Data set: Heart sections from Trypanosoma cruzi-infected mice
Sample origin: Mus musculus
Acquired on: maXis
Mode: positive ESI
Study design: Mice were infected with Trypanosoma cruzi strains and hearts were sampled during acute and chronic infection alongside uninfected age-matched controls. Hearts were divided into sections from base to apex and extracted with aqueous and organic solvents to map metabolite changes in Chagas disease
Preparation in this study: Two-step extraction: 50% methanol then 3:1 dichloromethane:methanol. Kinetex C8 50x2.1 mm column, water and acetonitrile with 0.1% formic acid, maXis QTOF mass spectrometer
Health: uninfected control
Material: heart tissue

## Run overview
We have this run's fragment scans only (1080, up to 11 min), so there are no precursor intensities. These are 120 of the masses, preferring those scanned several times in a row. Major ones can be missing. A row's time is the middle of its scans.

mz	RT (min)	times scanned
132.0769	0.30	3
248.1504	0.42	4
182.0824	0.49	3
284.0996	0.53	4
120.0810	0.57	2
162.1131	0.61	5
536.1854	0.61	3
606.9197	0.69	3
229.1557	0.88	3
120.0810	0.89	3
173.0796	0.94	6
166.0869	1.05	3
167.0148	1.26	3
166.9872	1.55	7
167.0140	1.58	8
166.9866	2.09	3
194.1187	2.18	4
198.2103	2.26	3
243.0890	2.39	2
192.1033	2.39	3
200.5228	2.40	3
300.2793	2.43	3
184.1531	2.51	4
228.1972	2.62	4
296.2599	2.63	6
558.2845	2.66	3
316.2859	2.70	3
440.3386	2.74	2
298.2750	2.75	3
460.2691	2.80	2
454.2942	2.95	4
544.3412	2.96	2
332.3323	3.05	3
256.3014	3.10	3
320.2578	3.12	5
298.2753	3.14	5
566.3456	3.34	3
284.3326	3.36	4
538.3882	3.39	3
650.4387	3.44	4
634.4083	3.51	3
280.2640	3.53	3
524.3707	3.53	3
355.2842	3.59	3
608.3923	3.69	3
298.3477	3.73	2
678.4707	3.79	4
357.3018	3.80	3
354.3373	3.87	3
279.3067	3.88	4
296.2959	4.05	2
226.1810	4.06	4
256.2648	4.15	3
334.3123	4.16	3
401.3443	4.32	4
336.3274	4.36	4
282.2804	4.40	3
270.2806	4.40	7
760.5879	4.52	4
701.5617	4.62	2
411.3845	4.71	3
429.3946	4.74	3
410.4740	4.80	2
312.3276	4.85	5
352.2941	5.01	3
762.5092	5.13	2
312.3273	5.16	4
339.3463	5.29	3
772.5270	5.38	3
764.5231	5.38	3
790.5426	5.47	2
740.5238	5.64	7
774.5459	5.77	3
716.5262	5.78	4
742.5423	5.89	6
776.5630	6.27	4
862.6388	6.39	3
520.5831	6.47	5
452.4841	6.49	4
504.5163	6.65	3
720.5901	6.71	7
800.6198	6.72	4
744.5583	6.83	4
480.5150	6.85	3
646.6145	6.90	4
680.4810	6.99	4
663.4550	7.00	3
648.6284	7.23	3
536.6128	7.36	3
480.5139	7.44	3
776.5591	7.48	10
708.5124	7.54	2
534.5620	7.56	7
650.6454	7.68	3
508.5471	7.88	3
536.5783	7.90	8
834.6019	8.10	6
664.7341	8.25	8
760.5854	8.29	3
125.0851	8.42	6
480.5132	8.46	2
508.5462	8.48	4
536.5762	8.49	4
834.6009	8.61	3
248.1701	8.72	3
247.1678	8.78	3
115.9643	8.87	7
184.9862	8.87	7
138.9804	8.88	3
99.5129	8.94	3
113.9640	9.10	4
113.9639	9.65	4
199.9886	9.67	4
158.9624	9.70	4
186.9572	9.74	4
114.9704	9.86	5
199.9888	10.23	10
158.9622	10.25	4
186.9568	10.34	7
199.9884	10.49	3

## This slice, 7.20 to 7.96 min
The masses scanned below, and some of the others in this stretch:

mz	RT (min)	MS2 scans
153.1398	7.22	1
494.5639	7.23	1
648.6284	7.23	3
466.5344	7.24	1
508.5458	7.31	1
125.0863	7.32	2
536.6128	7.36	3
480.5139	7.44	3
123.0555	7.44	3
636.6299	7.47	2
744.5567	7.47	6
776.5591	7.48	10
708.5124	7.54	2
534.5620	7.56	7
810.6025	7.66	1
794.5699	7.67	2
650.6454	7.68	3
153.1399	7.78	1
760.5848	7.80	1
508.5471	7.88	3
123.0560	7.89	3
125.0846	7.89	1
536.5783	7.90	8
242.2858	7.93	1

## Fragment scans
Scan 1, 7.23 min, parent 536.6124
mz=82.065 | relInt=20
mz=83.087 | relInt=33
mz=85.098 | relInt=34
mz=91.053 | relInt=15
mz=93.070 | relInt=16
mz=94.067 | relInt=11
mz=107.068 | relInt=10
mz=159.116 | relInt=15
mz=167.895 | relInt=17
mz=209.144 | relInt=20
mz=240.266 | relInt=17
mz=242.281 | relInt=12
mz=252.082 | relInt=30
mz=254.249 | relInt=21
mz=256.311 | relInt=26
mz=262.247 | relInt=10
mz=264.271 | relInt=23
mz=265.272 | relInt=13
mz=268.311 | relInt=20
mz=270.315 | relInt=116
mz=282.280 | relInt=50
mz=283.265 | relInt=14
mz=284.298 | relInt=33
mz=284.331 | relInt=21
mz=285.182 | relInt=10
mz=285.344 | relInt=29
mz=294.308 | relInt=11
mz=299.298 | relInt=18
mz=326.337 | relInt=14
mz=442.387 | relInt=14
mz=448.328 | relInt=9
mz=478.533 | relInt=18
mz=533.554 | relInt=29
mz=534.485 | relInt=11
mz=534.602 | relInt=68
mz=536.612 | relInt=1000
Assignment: Best ion formula, uncertain: C37H78N+.

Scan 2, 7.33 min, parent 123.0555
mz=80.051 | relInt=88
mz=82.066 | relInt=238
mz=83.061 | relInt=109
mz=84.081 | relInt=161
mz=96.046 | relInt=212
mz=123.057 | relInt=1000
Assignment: Ion C6H7N2O+, likely [M+H]+ of C6H6N2O; structure open.

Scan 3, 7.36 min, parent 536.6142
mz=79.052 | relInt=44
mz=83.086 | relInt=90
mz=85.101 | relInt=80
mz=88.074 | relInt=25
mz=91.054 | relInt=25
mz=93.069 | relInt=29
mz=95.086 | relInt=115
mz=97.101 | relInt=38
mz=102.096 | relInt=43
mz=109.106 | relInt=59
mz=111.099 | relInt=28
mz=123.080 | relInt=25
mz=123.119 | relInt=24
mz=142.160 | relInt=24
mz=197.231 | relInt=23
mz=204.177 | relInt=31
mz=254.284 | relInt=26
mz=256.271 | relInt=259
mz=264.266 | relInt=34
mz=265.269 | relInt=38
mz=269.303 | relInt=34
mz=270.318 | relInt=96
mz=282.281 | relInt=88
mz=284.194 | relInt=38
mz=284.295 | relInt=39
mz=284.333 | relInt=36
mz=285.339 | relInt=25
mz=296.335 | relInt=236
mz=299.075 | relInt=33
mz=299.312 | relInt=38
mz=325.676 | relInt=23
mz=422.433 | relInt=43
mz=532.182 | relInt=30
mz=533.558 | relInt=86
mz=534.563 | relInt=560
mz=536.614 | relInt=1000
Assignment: Best ion formula, uncertain: C37H78N+. This scan alone may not settle the call.

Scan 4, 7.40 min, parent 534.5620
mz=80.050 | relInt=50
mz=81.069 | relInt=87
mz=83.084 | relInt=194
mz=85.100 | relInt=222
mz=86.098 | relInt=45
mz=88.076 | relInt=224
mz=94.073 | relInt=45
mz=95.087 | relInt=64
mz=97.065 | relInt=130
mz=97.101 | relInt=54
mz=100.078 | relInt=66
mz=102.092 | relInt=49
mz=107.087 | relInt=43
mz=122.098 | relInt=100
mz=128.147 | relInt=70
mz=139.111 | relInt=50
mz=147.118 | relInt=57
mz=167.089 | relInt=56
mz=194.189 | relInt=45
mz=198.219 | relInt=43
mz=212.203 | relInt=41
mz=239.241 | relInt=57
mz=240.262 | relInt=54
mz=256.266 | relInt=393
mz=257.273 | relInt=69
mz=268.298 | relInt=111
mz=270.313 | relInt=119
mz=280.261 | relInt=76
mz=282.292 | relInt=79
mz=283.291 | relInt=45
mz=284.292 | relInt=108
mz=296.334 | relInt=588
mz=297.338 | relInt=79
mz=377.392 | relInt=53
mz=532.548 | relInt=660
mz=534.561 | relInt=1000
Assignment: Best ion formula, uncertain: C36H72NO+.
Peaks:
- m/z 80.050 C5H6N+
- m/z 81.069 C6H9+
- m/z 85.100 C6H13+
- m/z 86.098 C5H12N+
- m/z 88.076 C4H10NO+
- m/z 95.087 C7H11+
- m/z 97.065 C6H9O+
- m/z 97.101 C7H13+
- m/z 102.092 C5H12NO+
- m/z 122.098 C8H12N+
- m/z 139.111 C9H15O+
- m/z 147.118 C11H15+
- m/z 256.266 C16H34NO+
- m/z 268.298 C18H38N+
- m/z 296.334 C20H42N+
- m/z 534.561 C36H72NO+ precursor
Structure candidates, most likely first:
- 0.14 12-hydroxy-N-octadecyloctadecanamide, CCCCCCCCCCCCCCCCCCNC(=O)CCCCCCCCCCC(O)CCCCCC as [M+H-H2O]+
- 0.10 N-[(Z)-octadec-9-enyl]octadecanamide, CCCCCCCCC=CCCCCCCCCNC(=O)CCCCCCCCCCCCCCCCC as [M+H]+
- 0.06 N-octadecyloctadec-9-enamide, CCCCCCCCC=CCCCCCCCC(=O)NCCCCCCCCCCCCCCCCCC as [M+H]+
- 0.05 N-octadec-1-enyloctadecanamide, CCCCCCCCCCCCCCCCC=CNC(=O)CCCCCCCCCCCCCCCCC as [M+H]+
- 0.04 16-methyl-N-[(Z)-octadec-9-enyl]heptadecanamide, CCCCCCCCC=CCCCCCCCCNC(=O)CCCCCCCCCCCCCCC(C)C as [M+H]+
- 0.61 other

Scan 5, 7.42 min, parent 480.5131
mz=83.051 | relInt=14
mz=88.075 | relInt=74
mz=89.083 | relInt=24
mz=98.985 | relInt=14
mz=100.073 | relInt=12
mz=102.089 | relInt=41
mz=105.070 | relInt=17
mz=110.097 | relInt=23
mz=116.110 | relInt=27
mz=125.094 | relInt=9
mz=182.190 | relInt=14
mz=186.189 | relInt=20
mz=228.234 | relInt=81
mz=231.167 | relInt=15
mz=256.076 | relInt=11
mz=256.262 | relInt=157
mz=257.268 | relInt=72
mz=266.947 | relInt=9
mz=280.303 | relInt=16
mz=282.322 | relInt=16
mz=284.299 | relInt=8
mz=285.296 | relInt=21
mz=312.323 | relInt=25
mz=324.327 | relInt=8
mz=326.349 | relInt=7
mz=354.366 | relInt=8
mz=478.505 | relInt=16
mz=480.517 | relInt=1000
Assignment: Ion C32H66NO+, likely [M+H]+ of C32H65NO; structure open. This scan alone may not settle the call.
Peaks:
- m/z 83.051 C5H7O+
- m/z 88.075 C4H10NO+
- m/z 110.097 C7H12N+
- m/z 182.190 C12H24N+
- m/z 228.234 C14H30NO+
- m/z 256.262 C16H34NO+
- m/z 324.327 C21H42NO+ loss of C11H24
- m/z 480.517 C32H66NO+ precursor
Structure candidates for C32H65NO [M+H]+, most likely first:
- 0.28 N-hexadecylhexadecanamide, CCCCCCCCCCCCCCCCNC(=O)CCCCCCCCCCCCCCC
- 0.18 N-octadecyltetradecanamide, CCCCCCCCCCCCCCCCCCNC(=O)CCCCCCCCCCCCC
- 0.54 other

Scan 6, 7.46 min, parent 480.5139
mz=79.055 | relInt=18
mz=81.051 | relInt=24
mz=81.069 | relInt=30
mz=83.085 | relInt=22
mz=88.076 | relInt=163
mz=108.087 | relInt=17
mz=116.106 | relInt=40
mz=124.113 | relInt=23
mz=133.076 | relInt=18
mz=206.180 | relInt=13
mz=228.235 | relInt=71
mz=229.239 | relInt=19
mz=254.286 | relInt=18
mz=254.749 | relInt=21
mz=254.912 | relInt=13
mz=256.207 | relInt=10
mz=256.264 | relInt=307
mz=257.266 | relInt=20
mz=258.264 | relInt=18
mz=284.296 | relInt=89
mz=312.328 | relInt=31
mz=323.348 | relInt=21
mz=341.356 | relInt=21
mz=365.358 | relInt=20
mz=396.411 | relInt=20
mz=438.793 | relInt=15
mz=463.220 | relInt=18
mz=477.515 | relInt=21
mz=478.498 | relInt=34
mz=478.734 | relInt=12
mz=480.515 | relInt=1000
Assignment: Ion C32H66NO+, likely [M+H]+ of C32H65NO; structure open.
Peaks:
- m/z 79.055 C6H7+
- m/z 81.069 C6H9+
- m/z 83.085 C6H11+
- m/z 88.076 C4H10NO+
- m/z 116.106 C6H14NO+
- m/z 124.113 C8H14N+
- m/z 254.286 C17H36N+
- m/z 256.264 C16H34NO+
- m/z 284.296 C18H38NO+ loss of C14H28
- m/z 312.328 C20H42NO+ loss of C12H24
- m/z 480.515 C32H66NO+ precursor

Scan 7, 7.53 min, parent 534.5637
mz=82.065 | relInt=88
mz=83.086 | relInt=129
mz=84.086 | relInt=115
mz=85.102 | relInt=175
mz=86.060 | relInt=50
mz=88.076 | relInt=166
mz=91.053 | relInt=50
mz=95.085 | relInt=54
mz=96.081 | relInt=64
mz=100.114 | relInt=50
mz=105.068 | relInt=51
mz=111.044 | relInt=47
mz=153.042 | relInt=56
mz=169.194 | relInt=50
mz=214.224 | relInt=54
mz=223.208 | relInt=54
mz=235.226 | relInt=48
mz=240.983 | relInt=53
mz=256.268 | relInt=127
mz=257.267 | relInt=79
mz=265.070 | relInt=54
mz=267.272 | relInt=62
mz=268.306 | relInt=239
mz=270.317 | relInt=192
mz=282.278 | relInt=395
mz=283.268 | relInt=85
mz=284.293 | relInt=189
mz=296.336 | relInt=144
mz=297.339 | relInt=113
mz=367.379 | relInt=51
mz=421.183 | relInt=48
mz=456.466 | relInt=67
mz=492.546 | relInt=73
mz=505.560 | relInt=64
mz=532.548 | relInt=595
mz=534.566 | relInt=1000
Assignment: Ion C36H72NO+, likely [M+H]+ of C36H71NO; structure open. This scan alone may not settle the call.
Peaks:
- m/z 82.065 C5H8N+
- m/z 83.086 C6H11+
- m/z 85.102 C6H13+
- m/z 86.060 C4H8NO+
- m/z 88.076 C4H10NO+
- m/z 95.085 C7H11+
- m/z 96.081 C6H10N+
- m/z 270.317 C18H40N+
- m/z 282.278 C18H36NO+
- m/z 284.293 C18H38NO+
- m/z 534.566 C36H72NO+ precursor
Structure candidates for C36H71NO [M+H]+, most likely first:
- 0.12 CCCCCCCCC=CCCCCCCCCCCNC(=O)CCCCCCCCCCCCCCC (in silico)
- 0.88 other

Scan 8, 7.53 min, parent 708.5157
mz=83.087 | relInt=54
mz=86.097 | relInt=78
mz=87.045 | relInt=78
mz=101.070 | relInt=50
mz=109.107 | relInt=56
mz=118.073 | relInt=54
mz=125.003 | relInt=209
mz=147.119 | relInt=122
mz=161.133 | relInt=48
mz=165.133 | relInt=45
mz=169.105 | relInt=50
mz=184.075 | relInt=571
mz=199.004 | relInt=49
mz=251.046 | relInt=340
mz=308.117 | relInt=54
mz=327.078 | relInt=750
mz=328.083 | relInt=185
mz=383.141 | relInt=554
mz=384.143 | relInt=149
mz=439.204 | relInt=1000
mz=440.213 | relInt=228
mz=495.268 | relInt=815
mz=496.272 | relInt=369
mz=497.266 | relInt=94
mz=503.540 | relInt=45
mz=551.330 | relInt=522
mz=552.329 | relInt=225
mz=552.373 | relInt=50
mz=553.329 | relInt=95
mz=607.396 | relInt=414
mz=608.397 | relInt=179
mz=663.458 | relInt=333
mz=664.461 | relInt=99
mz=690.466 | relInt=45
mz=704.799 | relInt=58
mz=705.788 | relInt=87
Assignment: Losses from the precursor: C2H7N to 663.458. Small ions: 101.070 C4H9N2O+, 87.045 C4H7O2+, 86.097 C5H12N+, 83.087 C6H11+. Formula: undetermined. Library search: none.

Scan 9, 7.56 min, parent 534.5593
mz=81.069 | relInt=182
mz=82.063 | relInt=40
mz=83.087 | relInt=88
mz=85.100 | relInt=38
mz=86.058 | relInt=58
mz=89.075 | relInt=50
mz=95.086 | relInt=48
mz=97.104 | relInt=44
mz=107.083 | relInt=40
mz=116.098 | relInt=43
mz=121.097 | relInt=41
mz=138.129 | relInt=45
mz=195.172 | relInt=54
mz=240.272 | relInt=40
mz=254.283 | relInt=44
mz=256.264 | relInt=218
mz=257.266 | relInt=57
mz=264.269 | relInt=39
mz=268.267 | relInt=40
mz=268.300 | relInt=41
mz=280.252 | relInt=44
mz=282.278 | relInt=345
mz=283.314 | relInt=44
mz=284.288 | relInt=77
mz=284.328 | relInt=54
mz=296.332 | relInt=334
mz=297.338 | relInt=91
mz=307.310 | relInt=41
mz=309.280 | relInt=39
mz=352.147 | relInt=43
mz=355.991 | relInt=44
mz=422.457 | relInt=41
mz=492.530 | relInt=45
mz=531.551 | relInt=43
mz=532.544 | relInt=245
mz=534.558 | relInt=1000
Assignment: Ion C36H72NO+, likely [M+H]+ of C36H71NO; structure open. This scan alone may not settle the call.
Peaks:
- m/z 81.069 C6H9+
- m/z 85.100 C6H13+
- m/z 95.086 C7H11+
- m/z 138.129 C9H16N+
- m/z 254.283 C17H36N+
- m/z 256.264 C16H34NO+
- m/z 264.269 C18H34N+
- m/z 268.300 C18H38N+
- m/z 282.278 C18H36NO+
- m/z 296.332 C20H42N+
- m/z 534.558 C36H72NO+ precursor
Structure candidates for C36H71NO [M+H]+, most likely first:
- 0.12 CCCCCCCCC=CCCCCCCCCCCNC(=O)CCCCCCCCCCCCCCC (in silico)
- 0.88 other

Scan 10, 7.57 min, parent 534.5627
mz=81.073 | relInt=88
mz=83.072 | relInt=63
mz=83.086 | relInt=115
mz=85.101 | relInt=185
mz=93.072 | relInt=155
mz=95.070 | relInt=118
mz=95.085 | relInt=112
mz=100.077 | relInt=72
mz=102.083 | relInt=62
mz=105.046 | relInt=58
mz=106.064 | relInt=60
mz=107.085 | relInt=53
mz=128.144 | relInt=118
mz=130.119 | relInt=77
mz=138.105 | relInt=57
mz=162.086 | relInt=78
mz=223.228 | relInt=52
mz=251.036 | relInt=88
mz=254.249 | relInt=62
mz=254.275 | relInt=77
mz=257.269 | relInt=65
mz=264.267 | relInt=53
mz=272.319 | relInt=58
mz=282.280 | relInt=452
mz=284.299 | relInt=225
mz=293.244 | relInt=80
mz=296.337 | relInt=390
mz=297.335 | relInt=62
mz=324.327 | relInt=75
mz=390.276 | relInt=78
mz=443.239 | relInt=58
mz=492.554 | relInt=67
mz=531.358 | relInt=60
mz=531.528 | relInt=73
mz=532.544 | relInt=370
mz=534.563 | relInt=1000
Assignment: Best ion formula, uncertain: C36H72NO+.

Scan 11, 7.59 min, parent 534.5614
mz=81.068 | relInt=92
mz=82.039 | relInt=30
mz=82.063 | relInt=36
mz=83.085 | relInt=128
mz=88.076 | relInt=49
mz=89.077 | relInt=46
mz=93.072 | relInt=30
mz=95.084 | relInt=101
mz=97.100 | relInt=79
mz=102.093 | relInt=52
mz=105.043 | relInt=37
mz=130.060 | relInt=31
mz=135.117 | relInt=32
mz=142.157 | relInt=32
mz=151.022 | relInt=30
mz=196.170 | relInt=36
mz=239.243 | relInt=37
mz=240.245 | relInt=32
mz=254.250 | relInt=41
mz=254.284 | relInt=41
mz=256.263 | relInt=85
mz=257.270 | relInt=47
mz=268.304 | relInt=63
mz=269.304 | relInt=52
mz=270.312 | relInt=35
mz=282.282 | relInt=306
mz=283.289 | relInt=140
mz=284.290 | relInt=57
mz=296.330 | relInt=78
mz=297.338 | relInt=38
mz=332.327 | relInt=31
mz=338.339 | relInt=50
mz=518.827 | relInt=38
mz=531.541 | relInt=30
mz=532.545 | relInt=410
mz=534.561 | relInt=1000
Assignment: Best ion formula, uncertain: C36H72NO+.
Peaks:
- m/z 83.085 C6H11+
- m/z 88.076 C4H10NO+
- m/z 102.093 C5H12NO+
- m/z 135.117 C10H15+
- m/z 196.170 C12H22NO+
- m/z 254.250 C16H32NO+
- m/z 254.284 C17H36N+
- m/z 256.263 C16H34NO+
- m/z 282.282 C18H36NO+
- m/z 296.330 C20H42N+
- m/z 534.561 C36H72NO+ precursor
Structure candidates, most likely first:
- 0.33 N-octadecyloctadec-9-enamide, CCCCCCCCC=CCCCCCCCC(=O)NCCCCCCCCCCCCCCCCCC as [M+H]+
- 0.12 12-hydroxy-N-octadecyloctadecanamide, CCCCCCCCCCCCCCCCCCNC(=O)CCCCCCCCCCC(O)CCCCCC as [M+H-H2O]+
- 0.07 N-[(Z)-octadec-9-enyl]octadecanamide, CCCCCCCCC=CCCCCCCCCNC(=O)CCCCCCCCCCCCCCCCC as [M+H]+
- 0.04 16-methyl-N-[(Z)-octadec-9-enyl]heptadecanamide, CCCCCCCCC=CCCCCCCCCNC(=O)CCCCCCCCCCCCCCC(C)C as [M+H]+
- 0.44 other

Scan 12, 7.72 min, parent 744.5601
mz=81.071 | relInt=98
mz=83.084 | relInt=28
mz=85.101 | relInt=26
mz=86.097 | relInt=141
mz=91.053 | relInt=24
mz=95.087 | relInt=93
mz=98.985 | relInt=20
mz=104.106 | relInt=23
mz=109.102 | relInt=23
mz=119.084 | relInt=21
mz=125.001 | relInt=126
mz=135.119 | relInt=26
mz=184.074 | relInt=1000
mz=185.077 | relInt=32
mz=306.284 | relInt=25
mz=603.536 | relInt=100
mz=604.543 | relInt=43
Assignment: Composition C41H79NO8P+; not identified further. Class: Glycerophospholipids. This scan alone may not settle the call.
Peaks:
- m/z 81.071 C6H9+
- m/z 86.097 C5H12N+
- m/z 95.087 C7H11+
- m/z 603.536 C39H71O4+ loss of C2H8NO4P
- m/z 604.543 C35H75NO4P+ loss of C6H4O4

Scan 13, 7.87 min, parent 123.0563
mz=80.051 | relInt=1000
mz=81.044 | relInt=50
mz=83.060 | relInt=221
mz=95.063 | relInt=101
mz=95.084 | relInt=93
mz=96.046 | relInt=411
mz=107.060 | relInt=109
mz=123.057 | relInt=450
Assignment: Best ion formula, uncertain: C6H7N2O+. This scan alone may not settle the call.
Peaks:
- m/z 80.051 C5H6N+ loss of HNCO
- m/z 81.044 C4H5N2+ loss of C2H2O
Structure candidates for C6H6N2O [M+H]+, most likely first:
- 0.48 Nicotinamide, NC(=O)c1cccnc1
- 0.52 other

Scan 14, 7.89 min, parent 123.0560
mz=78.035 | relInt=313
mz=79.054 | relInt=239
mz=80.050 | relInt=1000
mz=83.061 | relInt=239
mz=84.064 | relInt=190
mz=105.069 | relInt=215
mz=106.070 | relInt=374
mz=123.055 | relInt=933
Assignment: [M+H]+ of C6H6N2O; a weak lead is Nicotinamide, NC(=O)c1cccnc1 or something close to it.
Peaks:
- m/z 78.035 C5H4N+ loss of CH3NO
- m/z 80.050 C5H6N+ loss of HNCO
- m/z 123.055 C6H7N2O+ precursor
Structure candidates for C6H6N2O [M+H]+, most likely first:
- 0.23 Nicotinamide, NC(=O)c1cccnc1
- 0.77 other

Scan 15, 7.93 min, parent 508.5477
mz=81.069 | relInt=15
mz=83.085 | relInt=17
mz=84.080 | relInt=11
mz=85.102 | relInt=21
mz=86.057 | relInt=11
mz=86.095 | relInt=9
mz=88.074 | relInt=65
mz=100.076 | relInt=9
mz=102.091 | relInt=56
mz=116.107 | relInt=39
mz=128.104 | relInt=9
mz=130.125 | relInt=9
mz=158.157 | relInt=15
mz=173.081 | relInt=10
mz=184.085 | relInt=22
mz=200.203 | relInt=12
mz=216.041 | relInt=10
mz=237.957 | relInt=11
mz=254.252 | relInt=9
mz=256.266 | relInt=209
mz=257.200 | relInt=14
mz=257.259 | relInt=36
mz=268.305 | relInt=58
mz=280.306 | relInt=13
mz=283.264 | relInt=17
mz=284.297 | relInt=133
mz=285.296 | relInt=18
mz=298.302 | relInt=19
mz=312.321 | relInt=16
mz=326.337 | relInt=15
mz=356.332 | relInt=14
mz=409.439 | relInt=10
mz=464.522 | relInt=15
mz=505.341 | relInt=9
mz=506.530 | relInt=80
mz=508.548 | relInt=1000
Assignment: Best ion formula, uncertain: C34H70NO+. This scan alone may not settle the call.

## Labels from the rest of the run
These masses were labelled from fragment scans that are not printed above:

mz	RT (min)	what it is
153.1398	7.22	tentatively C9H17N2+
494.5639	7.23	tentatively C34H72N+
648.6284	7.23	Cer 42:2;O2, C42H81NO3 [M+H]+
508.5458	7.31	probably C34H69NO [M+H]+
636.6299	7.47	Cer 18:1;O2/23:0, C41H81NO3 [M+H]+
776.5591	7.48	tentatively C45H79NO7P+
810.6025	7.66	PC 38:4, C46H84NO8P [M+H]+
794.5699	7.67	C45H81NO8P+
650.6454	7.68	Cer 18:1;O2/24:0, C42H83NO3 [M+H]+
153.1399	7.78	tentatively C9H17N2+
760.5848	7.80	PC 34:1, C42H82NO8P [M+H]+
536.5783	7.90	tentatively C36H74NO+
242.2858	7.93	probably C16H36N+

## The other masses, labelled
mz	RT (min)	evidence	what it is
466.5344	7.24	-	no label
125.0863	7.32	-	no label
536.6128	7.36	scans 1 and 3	tentatively C37H78N+
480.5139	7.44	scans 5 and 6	probably C32H65NO [M+H]+
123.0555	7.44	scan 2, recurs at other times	probably C6H6N2O [M+H]+ (perhaps background, or a peak's tail)
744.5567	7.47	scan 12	probably C41H79NO8P+
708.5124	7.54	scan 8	no label
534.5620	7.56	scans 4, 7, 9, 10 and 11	probably C36H71NO [M+H]+
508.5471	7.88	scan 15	tentatively C34H70NO+
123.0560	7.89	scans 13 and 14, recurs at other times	tentatively Nicotinamide or an isomer, C6H6N2O [M+H]+ (perhaps background, or a peak's tail)
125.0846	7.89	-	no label